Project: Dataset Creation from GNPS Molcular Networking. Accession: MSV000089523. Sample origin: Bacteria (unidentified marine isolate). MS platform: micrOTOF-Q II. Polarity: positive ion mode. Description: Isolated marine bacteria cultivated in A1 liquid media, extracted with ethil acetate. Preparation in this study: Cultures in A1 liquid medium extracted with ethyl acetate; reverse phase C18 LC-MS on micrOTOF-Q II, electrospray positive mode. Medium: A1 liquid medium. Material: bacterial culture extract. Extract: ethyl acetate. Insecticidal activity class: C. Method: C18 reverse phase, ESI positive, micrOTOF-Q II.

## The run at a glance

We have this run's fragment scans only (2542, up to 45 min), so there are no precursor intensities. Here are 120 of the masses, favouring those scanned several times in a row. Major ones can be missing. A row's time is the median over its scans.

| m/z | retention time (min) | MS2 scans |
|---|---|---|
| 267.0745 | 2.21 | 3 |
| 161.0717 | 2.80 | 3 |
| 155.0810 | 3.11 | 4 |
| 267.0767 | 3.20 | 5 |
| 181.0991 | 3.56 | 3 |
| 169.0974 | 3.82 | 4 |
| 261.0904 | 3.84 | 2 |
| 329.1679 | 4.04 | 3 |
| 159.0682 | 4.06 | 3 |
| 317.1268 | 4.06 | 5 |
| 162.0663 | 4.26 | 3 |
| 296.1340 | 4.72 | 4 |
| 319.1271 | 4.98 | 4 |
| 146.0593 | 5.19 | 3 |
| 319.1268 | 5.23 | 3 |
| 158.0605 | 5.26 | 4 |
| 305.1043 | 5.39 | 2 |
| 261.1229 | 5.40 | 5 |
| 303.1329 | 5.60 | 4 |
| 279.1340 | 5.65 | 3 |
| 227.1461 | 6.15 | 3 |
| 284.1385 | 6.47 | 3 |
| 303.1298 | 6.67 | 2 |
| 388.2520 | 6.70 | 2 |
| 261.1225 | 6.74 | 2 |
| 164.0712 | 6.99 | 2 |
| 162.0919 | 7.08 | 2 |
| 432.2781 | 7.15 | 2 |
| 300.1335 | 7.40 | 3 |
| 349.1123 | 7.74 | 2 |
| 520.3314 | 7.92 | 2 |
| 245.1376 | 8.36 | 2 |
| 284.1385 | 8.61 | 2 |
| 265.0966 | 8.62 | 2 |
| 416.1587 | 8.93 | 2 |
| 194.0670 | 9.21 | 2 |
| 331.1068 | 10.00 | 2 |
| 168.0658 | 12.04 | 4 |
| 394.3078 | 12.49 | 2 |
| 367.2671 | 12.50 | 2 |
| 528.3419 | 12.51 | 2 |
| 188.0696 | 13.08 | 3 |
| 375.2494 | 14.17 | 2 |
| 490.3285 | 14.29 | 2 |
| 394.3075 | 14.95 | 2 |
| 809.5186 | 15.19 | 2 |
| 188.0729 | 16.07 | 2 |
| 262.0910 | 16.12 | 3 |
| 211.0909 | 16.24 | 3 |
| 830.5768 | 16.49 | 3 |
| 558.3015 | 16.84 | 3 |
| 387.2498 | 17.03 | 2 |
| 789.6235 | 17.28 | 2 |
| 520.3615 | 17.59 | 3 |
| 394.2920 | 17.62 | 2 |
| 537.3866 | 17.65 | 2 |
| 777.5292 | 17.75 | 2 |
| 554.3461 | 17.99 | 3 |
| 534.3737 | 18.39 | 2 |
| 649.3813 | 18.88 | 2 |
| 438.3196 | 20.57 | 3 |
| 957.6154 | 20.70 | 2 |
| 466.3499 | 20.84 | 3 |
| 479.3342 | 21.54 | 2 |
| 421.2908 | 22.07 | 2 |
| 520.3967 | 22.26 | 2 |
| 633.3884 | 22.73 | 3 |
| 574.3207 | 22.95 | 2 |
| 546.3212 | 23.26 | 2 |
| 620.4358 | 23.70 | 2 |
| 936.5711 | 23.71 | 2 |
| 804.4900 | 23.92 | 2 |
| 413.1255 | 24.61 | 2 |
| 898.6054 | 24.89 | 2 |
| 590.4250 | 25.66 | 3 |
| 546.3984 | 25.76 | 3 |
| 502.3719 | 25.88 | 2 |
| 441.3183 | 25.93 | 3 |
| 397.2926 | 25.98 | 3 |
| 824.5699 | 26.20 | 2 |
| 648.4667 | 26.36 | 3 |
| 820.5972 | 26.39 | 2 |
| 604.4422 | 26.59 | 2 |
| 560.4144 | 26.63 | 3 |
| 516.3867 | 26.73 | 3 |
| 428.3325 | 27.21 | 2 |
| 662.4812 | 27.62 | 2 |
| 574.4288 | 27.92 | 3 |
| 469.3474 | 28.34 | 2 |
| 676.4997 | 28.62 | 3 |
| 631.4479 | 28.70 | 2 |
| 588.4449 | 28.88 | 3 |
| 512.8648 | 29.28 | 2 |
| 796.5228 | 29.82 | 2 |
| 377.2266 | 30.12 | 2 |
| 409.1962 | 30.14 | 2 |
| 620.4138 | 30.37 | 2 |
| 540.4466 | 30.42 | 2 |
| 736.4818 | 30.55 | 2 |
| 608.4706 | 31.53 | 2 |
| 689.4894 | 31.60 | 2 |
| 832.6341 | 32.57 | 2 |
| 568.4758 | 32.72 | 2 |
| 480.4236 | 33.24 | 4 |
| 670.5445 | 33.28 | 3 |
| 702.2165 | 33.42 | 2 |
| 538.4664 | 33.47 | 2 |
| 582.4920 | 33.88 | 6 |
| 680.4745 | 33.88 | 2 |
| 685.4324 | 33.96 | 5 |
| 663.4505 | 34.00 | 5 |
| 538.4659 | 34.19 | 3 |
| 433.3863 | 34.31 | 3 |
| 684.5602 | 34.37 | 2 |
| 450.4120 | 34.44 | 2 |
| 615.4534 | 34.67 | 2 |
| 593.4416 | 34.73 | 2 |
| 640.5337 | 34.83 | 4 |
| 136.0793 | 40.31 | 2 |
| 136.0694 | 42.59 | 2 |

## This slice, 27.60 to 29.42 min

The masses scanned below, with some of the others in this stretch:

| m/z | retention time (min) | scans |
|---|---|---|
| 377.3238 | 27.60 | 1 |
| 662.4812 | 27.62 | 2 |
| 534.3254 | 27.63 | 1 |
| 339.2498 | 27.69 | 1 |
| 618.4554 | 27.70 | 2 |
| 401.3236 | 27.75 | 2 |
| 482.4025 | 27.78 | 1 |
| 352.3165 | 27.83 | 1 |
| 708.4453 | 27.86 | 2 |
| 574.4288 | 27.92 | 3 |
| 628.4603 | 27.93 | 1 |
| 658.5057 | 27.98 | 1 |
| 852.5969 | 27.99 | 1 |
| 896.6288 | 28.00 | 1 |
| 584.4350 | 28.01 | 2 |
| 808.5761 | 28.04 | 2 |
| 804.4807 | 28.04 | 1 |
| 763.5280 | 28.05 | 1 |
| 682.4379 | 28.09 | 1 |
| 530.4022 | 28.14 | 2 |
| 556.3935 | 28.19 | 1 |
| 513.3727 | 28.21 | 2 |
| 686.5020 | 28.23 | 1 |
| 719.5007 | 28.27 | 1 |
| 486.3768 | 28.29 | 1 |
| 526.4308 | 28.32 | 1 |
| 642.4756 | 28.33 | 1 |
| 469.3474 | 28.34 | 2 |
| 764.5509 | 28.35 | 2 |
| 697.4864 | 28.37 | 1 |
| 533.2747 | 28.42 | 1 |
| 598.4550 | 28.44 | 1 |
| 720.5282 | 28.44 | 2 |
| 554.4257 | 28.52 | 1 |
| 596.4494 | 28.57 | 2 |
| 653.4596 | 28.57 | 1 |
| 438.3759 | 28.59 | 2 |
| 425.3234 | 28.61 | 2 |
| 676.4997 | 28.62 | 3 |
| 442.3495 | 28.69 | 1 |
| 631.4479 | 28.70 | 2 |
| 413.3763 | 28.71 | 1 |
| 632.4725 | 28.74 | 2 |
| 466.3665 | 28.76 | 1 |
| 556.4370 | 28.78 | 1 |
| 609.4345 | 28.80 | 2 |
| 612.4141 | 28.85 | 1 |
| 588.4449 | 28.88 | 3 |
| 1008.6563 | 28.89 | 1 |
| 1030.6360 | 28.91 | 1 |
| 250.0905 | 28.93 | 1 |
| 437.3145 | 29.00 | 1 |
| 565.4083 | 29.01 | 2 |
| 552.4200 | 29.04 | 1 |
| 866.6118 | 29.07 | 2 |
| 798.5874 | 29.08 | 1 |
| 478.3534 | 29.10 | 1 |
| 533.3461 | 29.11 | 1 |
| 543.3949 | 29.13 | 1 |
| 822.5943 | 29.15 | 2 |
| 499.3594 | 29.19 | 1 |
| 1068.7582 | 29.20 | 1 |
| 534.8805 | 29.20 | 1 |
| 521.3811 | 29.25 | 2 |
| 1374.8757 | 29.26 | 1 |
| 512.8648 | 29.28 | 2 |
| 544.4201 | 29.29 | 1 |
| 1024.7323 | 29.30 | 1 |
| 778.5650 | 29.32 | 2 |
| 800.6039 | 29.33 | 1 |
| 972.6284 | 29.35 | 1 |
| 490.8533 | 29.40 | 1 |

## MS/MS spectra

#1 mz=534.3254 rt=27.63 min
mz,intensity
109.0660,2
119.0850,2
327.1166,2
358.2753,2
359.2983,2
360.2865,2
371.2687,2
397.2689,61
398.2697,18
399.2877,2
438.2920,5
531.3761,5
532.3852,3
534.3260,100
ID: Tentative formulas, best first: C26H48NO10+, score 0.17; C33H44NO5+, score 0.08.

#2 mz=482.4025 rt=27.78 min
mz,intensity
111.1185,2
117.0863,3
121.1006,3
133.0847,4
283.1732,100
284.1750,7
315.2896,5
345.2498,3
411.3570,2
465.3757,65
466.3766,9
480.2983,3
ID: C25H56NO7+; most likely C25H52O7 as [M+NH4]+. No structure assigned. Confidence 0.93.
Fragment ions: m/z 465.3757 C25H53O7+ loss of NH3; m/z 283.1732 C12H27O7+

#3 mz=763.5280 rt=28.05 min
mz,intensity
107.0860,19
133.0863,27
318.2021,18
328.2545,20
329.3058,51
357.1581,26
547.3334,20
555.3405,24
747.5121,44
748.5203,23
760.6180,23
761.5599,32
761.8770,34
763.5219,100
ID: Fragments with one fitting formula: 107.0860 C8H11+.

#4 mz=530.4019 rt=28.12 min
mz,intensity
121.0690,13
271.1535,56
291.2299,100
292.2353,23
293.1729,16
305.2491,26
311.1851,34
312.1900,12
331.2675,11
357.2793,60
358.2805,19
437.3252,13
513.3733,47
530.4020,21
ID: Ion formula probably C29H56NO7+. This scan alone may not settle the call. Confidence 0.61.
Fragment ions: m/z 530.4020 precursor; m/z 513.3733 C29H53O7+ loss of NH3; m/z 437.3252 C26H45O5+; m/z 291.2299 C19H31O2+; m/z 271.1535 C14H23O5+

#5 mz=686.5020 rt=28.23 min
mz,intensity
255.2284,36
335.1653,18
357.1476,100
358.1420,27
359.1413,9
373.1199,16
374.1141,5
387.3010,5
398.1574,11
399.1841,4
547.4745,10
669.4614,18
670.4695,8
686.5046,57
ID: Tentative formulas, best first: C41H68NO7+, score 0.24.

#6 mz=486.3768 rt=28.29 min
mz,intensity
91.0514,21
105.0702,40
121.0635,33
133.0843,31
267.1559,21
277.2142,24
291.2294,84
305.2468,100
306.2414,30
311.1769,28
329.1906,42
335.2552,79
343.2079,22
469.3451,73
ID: Ion formula probably C27H52NO6+. Much of the strong signal is not assigned to this ion.

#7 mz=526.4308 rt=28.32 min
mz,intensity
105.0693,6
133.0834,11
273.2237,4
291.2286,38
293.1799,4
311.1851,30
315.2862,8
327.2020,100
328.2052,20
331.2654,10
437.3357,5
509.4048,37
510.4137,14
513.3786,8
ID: Ion formula probably C27H60NO8+. Confidence 0.60.
Chance of each structure for C27H56O8 [M+NH4]+: CCCCCCCCCCCCCOCCOCCOCCOCCOCCOCCOCCO, p=0.07; CC(C)CCCCCCCCCCOCCOCCOCCOCCOCCOCCOCCO, p=0.04; not listed, p=0.89
Fragment ions: m/z 509.4048 C27H57O8+ loss of NH3; m/z 327.2020 C14H31O8+; m/z 105.0693 C8H9+

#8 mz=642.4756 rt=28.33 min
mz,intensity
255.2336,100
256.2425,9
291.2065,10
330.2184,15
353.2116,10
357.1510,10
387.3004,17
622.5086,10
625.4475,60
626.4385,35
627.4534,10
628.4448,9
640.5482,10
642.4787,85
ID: Ion formula C32H68NO11+; adduct and structure open. This scan alone may not settle the call. Confidence 0.90.
Fragment ions: m/z 642.4787 precursor; m/z 626.4385 C31H64NO11+ loss of CH4; m/z 625.4475 C32H65O11+ loss of NH3; m/z 330.2184 C24H28N+; m/z 291.2065 C22H27+; m/z 255.2336 C16H31O2+

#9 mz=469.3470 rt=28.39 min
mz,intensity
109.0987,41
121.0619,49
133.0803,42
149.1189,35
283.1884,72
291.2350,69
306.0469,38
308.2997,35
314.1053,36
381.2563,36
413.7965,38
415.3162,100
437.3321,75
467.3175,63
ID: Losses from the precursor: 3 H2O to 415.3162.

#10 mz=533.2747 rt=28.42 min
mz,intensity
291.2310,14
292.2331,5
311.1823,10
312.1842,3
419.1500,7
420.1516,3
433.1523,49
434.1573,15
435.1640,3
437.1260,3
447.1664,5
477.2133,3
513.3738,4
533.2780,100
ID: [M+H]+ of C35H36N2O3; probably 2-Anilino-3-methyl-6-(dibutylamino)fluoran, CCCCN(CCCC)c1ccc2c(c1)Oc1cc(C)c(Nc3ccccc3)cc1C21OC(=O)c2ccccc21 or a near isomer. Confidence 0.83.
Chance of each structure for C35H36N2O3 [M+H]+: 2-Anilino-3-methyl-6-(dibutylamino)fluoran, CCCCN(CCCC)c1ccc2c(c1)Oc1cc(C)c(Nc3ccccc3)cc1C21OC(=O)c2ccccc21, p=0.42; not listed, p=0.58
Fragment ions: m/z 533.2780 precursor; m/z 477.2133 C31H29N2O3+ loss of C4H8; m/z 447.1664 C29H23N2O3+ loss of C6H14; m/z 435.1640 C28H23N2O3+ loss of C7H14; m/z 433.1523 C28H21N2O3+

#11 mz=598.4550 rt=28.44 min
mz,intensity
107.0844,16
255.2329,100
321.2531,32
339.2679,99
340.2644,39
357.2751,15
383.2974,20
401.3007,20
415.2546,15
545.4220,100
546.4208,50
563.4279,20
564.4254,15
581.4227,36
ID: Losses from the precursor: NH3 to 581.4227.

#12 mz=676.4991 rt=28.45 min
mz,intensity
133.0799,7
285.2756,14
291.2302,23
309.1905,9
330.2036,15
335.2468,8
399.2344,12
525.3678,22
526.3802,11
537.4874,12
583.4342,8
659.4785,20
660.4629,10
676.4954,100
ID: Ion formula probably C36H70NO10+. This scan alone may not settle the call. Confidence 0.71.
Fragment ions: m/z 676.4954 precursor; m/z 660.4629 C35H66NO10+ loss of CH4; m/z 583.4342 C30H63O10+ loss of C6H7N; m/z 537.4874 C34H65O4+; m/z 330.2036 C20H28NO3+; m/z 309.1905 C14H29O7+; m/z 291.2302 C19H31O2+; m/z 285.2756 C18H37O2+

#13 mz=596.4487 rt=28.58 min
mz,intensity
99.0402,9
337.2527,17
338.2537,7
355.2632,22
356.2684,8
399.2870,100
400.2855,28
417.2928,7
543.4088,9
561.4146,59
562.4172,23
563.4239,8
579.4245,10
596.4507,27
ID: Unassigned.

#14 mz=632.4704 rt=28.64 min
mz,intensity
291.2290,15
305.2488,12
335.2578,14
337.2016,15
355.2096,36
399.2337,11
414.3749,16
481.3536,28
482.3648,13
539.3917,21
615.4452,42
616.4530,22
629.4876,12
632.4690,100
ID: Ion formula probably C34H66NO9+. Confidence 0.59.
Fragment ions: m/z 632.4690 precursor; m/z 615.4452 C34H63O9+ loss of NH3; m/z 539.3917 C31H55O7+; m/z 482.3648 C24H52NO8+; m/z 337.2016 C19H29O5+; m/z 335.2578 C21H35O3+; m/z 305.2488 C20H33O2+; m/z 291.2290 C19H31O2+

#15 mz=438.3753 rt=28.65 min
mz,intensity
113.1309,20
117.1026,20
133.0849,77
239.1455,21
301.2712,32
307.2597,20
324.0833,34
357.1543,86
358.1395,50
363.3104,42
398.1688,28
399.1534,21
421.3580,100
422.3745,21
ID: Ion formula probably C23H52NO6+. This spectrum alone may not be enough to confirm it. Much of the strong signal is not assigned to this ion.

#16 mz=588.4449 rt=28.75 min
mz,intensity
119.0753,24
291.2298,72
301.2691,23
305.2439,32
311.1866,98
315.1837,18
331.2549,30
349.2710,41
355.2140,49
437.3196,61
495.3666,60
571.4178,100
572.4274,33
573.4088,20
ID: Ion formula probably C32H62NO8+. This scan alone may not settle the call. Confidence 0.75.
Fragment ions: m/z 571.4178 C32H59O8+ loss of NH3; m/z 495.3666 C29H51O6+; m/z 305.2439 C20H33O2+; m/z 301.2691 C18H37O3+; m/z 291.2298 C19H31O2+

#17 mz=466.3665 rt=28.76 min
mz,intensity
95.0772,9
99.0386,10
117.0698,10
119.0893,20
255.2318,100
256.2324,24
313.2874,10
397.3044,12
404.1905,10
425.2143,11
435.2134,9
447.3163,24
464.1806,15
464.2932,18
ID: Tentative formulas, best first: C31H48NO2+, score 0.27.

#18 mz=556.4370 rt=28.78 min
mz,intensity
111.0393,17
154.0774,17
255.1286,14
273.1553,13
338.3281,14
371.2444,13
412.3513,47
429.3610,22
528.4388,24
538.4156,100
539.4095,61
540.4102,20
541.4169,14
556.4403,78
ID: Losses from the precursor: NH3 to 539.4095, CO to 528.4388.

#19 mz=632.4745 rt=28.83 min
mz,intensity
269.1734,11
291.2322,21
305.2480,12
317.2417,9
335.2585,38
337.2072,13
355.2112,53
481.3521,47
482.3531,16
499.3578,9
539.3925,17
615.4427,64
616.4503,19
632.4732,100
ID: Ion formula probably C34H66NO9+. Confidence 0.59.
Fragment ions: m/z 632.4732 precursor; m/z 615.4427 C34H63O9+ loss of NH3; m/z 539.3925 C31H55O7+; m/z 499.3578 C28H51O7+; m/z 335.2585 C21H35O3+; m/z 305.2480 C20H33O2+; m/z 291.2322 C19H31O2+; m/z 269.1734 C15H25O4+

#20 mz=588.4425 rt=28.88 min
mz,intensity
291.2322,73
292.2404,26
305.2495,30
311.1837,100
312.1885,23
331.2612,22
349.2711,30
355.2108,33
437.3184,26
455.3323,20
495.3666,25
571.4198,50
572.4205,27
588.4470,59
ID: C32H62NO8+; most likely C32H58O8 as [M+NH4]+. No structure assigned. Confidence 0.75.
Fragment ions: m/z 588.4470 precursor; m/z 571.4198 C32H59O8+ loss of NH3; m/z 495.3666 C29H51O6+; m/z 455.3323 C26H47O6+; m/z 311.1837 C17H27O5+; m/z 305.2495 C20H33O2+; m/z 291.2322 C19H31O2+

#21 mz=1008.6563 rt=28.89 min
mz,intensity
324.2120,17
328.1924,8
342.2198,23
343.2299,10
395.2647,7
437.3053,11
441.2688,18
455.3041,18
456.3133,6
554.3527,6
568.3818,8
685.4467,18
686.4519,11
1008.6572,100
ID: [M+H]+ of C51H89N7O13; probably Surfactin A, CC(C)CCCCCCCC1CC(=O)NC(CCC(=O)O)C(=O)NC(CC(C)C)C(=O)NC(CC(C)C)C(=O)NC(C(C)C)C(=O)NC(CC(=O)O)C(=O)NC(CC(C)C)C(=O)NC(CC(C)C)C(=O)O1 or a near isomer. Confidence 0.75. Likely class: Peptidomimetics.
Chance of each structure for C51H89N7O13 [M+H]+: Surfactin A, CC(C)CCCCCCCC1CC(=O)NC(CCC(=O)O)C(=O)NC(CC(C)C)C(=O)NC(CC(C)C)C(=O)NC(C(C)C)C(=O)NC(CC(=O)O)C(=O)NC(CC(C)C)C(=O)NC(CC(C)C)C(=O)O1, p=0.31; CCC(C)CCCCCCC1CC(=O)NC(CCC(=O)O)C(=O)NC(CC(C)C)C(=O)NC(CC(C)C)C(=O)NC(C(C)C)C(=O)NC(CC(=O)O)C(=O)NC(CC(C)C)C(=O)NC(CC(C)C)C(=O)O1, p=0.14; not listed, p=0.55

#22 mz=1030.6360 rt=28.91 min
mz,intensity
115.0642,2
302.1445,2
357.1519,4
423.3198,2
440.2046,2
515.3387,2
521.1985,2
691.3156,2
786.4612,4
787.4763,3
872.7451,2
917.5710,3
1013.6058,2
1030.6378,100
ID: Comes out with scan 21, and the two masses fit one molecule, C51H89N7O13, as [M+H]+ there and [M+Na]+ here. [M+Na]+ of C51H89N7O13; a weak lead is Surfactin A, CC(C)CCCCCCCC1CC(=O)NC(CCC(=O)O)C(=O)NC(CC(C)C)C(=O)NC(CC(C)C)C(=O)NC(C(C)C)C(=O)NC(CC(=O)O)C(=O)NC(CC(C)C)C(=O)NC(CC(C)C)C(=O)O1 or something close to it. Another ion of the same compound would help confirm this. Confidence 0.69.
Fragment ions: m/z 1030.6378 precursor; m/z 1013.6058 C51H86N6NaO13+ loss of NH3

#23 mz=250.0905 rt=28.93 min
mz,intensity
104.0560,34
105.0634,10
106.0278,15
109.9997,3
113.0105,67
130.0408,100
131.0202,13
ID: Tentatively 1-(4-nitro-2,1,3-benzoxadiazol-7-yl)pyrrolidin-3-amine, NC1CCN(c2ccc([N+](=O)[O-])c3nonc23)C1 (C10H11N5O3, [M+H]+). This scan alone may not settle the call. Confidence 0.56.
Chance of each structure for C10H11N5O3 [M+H]+: 1-(4-nitro-2,1,3-benzoxadiazol-7-yl)pyrrolidin-3-amine, NC1CCN(c2ccc([N+](=O)[O-])c3nonc23)C1, p=0.56; not listed, p=0.44
Fragment ions: m/z 106.0278 C6H4NO+

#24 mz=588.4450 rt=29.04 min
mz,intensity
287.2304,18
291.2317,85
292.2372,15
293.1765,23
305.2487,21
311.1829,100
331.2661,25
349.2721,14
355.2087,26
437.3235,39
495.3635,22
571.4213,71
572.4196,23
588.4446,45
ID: Ion formula probably C32H62NO8+. Confidence 0.79.
Fragment ions: m/z 588.4446 precursor; m/z 572.4196 C31H58NO8+ loss of CH4; m/z 571.4213 C32H59O8+ loss of NH3; m/z 495.3635 C29H51O6+; m/z 311.1829 C17H27O5+; m/z 305.2487 C20H33O2+; m/z 291.2317 C19H31O2+

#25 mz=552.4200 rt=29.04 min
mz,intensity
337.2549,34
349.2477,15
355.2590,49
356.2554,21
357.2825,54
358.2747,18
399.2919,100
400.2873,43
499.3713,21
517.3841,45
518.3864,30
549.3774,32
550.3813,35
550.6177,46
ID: Losses from the precursor: H2O + NH3 to 517.3841.

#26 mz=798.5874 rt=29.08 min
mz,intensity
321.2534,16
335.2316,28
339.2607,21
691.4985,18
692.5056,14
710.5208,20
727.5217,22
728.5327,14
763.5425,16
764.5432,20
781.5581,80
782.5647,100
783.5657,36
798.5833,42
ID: Losses from the precursor: NH3 to 781.5581, H2O + NH3 to 763.5425.

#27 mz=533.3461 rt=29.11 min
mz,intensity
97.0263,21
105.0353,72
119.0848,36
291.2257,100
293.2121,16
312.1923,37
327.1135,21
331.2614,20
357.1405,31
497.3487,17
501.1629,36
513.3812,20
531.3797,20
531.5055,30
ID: Unassigned.

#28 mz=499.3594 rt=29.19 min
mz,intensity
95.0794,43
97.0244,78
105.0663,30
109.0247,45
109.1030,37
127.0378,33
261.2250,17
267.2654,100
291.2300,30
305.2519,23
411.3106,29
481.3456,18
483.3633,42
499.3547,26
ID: Losses from the precursor: H2O to 481.3456.

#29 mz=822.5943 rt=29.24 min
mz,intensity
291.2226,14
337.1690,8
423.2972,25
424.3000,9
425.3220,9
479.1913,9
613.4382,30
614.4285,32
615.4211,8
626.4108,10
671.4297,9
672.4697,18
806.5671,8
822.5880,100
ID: Unassigned.

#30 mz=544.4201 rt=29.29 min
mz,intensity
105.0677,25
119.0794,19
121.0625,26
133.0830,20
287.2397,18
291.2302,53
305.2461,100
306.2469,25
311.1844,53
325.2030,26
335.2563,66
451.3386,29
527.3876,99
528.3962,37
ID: C30H58NO7+; most likely C30H54O7 as [M+NH4]+. No structure assigned.

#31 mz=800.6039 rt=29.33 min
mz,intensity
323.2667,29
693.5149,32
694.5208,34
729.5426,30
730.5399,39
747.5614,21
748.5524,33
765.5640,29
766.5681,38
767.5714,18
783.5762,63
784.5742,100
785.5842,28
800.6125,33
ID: Losses from the precursor: NH3 to 783.5762, H2O + NH3 to 765.5640.

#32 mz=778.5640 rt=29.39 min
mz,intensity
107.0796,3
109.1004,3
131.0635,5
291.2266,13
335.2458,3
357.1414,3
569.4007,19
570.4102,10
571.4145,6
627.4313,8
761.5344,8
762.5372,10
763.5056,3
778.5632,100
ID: Losses from the precursor: NH3 to 761.5344. Fragments with one fitting formula: 107.0796 C3H11N2O2+.

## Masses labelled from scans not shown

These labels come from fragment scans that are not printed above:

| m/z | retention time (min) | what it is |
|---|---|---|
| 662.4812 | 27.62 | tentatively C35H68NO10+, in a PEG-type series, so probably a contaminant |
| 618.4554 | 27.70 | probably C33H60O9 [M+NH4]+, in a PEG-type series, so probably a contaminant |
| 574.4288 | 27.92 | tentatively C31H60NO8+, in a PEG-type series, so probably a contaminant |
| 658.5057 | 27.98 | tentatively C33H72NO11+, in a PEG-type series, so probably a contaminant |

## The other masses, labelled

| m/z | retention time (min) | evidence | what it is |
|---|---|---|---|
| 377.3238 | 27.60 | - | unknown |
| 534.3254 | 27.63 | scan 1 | unknown |
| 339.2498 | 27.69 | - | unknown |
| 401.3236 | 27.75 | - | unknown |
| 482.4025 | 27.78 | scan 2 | probably C25H52O7 [M+NH4]+, in a PEG-type series, so probably a contaminant |
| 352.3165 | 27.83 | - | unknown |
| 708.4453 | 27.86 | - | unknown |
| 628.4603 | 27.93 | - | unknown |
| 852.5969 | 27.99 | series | likely a PEG-type polymer or detergent, in a series 44.026 Da apart in neutral mass |
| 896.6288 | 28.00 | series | likely a PEG-type polymer or detergent, in a series 44.026 Da apart in neutral mass |
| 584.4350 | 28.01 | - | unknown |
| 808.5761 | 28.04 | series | likely a PEG-type polymer or detergent, in a series 44.026 Da apart in neutral mass |
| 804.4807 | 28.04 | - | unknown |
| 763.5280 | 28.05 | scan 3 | unknown |
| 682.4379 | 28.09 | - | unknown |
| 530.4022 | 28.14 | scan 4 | tentatively C29H56NO7+, in a PEG-type series, so probably a contaminant |
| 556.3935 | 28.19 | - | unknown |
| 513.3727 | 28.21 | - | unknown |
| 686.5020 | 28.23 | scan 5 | unknown |
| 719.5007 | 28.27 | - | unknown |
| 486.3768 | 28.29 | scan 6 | tentatively C27H52NO6+ (the spectrum may be mixed), in a PEG-type series, so probably a contaminant |
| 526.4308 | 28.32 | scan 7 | tentatively C27H60NO8+, in a PEG-type series, so probably a contaminant |
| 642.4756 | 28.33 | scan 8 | probably C32H68NO11+ |
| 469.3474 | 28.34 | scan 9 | unknown |
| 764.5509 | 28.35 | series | likely a PEG-type polymer or detergent, in a series 44.026 Da apart in neutral mass |
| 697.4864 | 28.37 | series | likely a PEG-type polymer or detergent, in a series 44.026 Da apart in neutral mass |
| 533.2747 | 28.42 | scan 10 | likely 2-Anilino-3-methyl-6-(dibutylamino)fluoran or an isomer, C35H36N2O3 [M+H]+, usually a lab contaminant |
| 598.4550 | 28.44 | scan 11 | unknown |
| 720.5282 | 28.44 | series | likely a PEG-type polymer or detergent, in a series 44.026 Da apart in neutral mass |
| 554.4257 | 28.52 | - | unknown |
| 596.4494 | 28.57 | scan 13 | unknown |
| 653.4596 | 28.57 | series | likely a PEG-type polymer or detergent, in a series 44.026 Da apart in neutral mass |
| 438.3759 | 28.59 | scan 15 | tentatively C23H52NO6+ (the spectrum may be mixed), in a PEG-type series, so probably a contaminant |
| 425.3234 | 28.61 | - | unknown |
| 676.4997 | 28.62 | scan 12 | tentatively C36H70NO10+, in a PEG-type series, so probably a contaminant |
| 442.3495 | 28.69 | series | likely a PEG-type polymer or detergent, in a series 44.026 Da apart in neutral mass |
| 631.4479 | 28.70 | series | likely a PEG-type polymer or detergent, in a series 44.026 Da apart in neutral mass |
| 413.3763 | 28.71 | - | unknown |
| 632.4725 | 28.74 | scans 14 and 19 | tentatively C34H66NO9+, in a PEG-type series, so probably a contaminant |
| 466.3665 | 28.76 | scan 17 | unknown |
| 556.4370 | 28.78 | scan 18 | unknown |
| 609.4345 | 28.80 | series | likely a PEG-type polymer or detergent, in a series 44.026 Da apart in neutral mass |
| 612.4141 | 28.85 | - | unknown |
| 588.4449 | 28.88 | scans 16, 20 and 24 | probably C32H58O8 [M+NH4]+, in a PEG-type series, so probably a contaminant |
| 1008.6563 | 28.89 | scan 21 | likely Surfactin A or an isomer, C51H89N7O13 [M+H]+ |
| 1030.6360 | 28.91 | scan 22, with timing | probably [M+Na]+ of the molecule that gives 1008.6563 (likely Surfactin A or an isomer) |
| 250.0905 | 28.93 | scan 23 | tentatively 1-(4-nitro-2,1,3-benzoxadiazol-7-yl)pyrrolidin-3-amine, C10H11N5O3 [M+H]+ |
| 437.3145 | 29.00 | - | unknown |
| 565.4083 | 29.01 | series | likely a PEG-type polymer or detergent, in a series 44.026 Da apart in neutral mass |
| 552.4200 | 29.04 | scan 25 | unknown |
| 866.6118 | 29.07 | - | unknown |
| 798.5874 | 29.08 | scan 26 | unknown |
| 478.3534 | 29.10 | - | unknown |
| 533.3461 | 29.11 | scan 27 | unknown |
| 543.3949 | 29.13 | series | likely a PEG-type polymer or detergent, in a series 44.026 Da apart in neutral mass |
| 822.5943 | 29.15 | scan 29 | unknown |
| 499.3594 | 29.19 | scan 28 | unknown |
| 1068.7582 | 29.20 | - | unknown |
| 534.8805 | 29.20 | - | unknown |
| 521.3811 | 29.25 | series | likely a PEG-type polymer or detergent, in a series 44.026 Da apart in neutral mass |
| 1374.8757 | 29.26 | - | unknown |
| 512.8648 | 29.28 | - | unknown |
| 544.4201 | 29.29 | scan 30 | probably C30H54O7 [M+NH4]+, in a PEG-type series, so probably a contaminant |
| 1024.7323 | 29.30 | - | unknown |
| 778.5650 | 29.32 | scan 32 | unknown |
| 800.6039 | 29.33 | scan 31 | unknown |
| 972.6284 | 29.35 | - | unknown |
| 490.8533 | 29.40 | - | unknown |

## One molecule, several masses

- At 28.89 min, 2 masses probably come from one molecule, likely Surfactin A or an isomer (C51H89N7O13): 1008.6563 [M+H]+ and 1030.6360 [M+Na]+.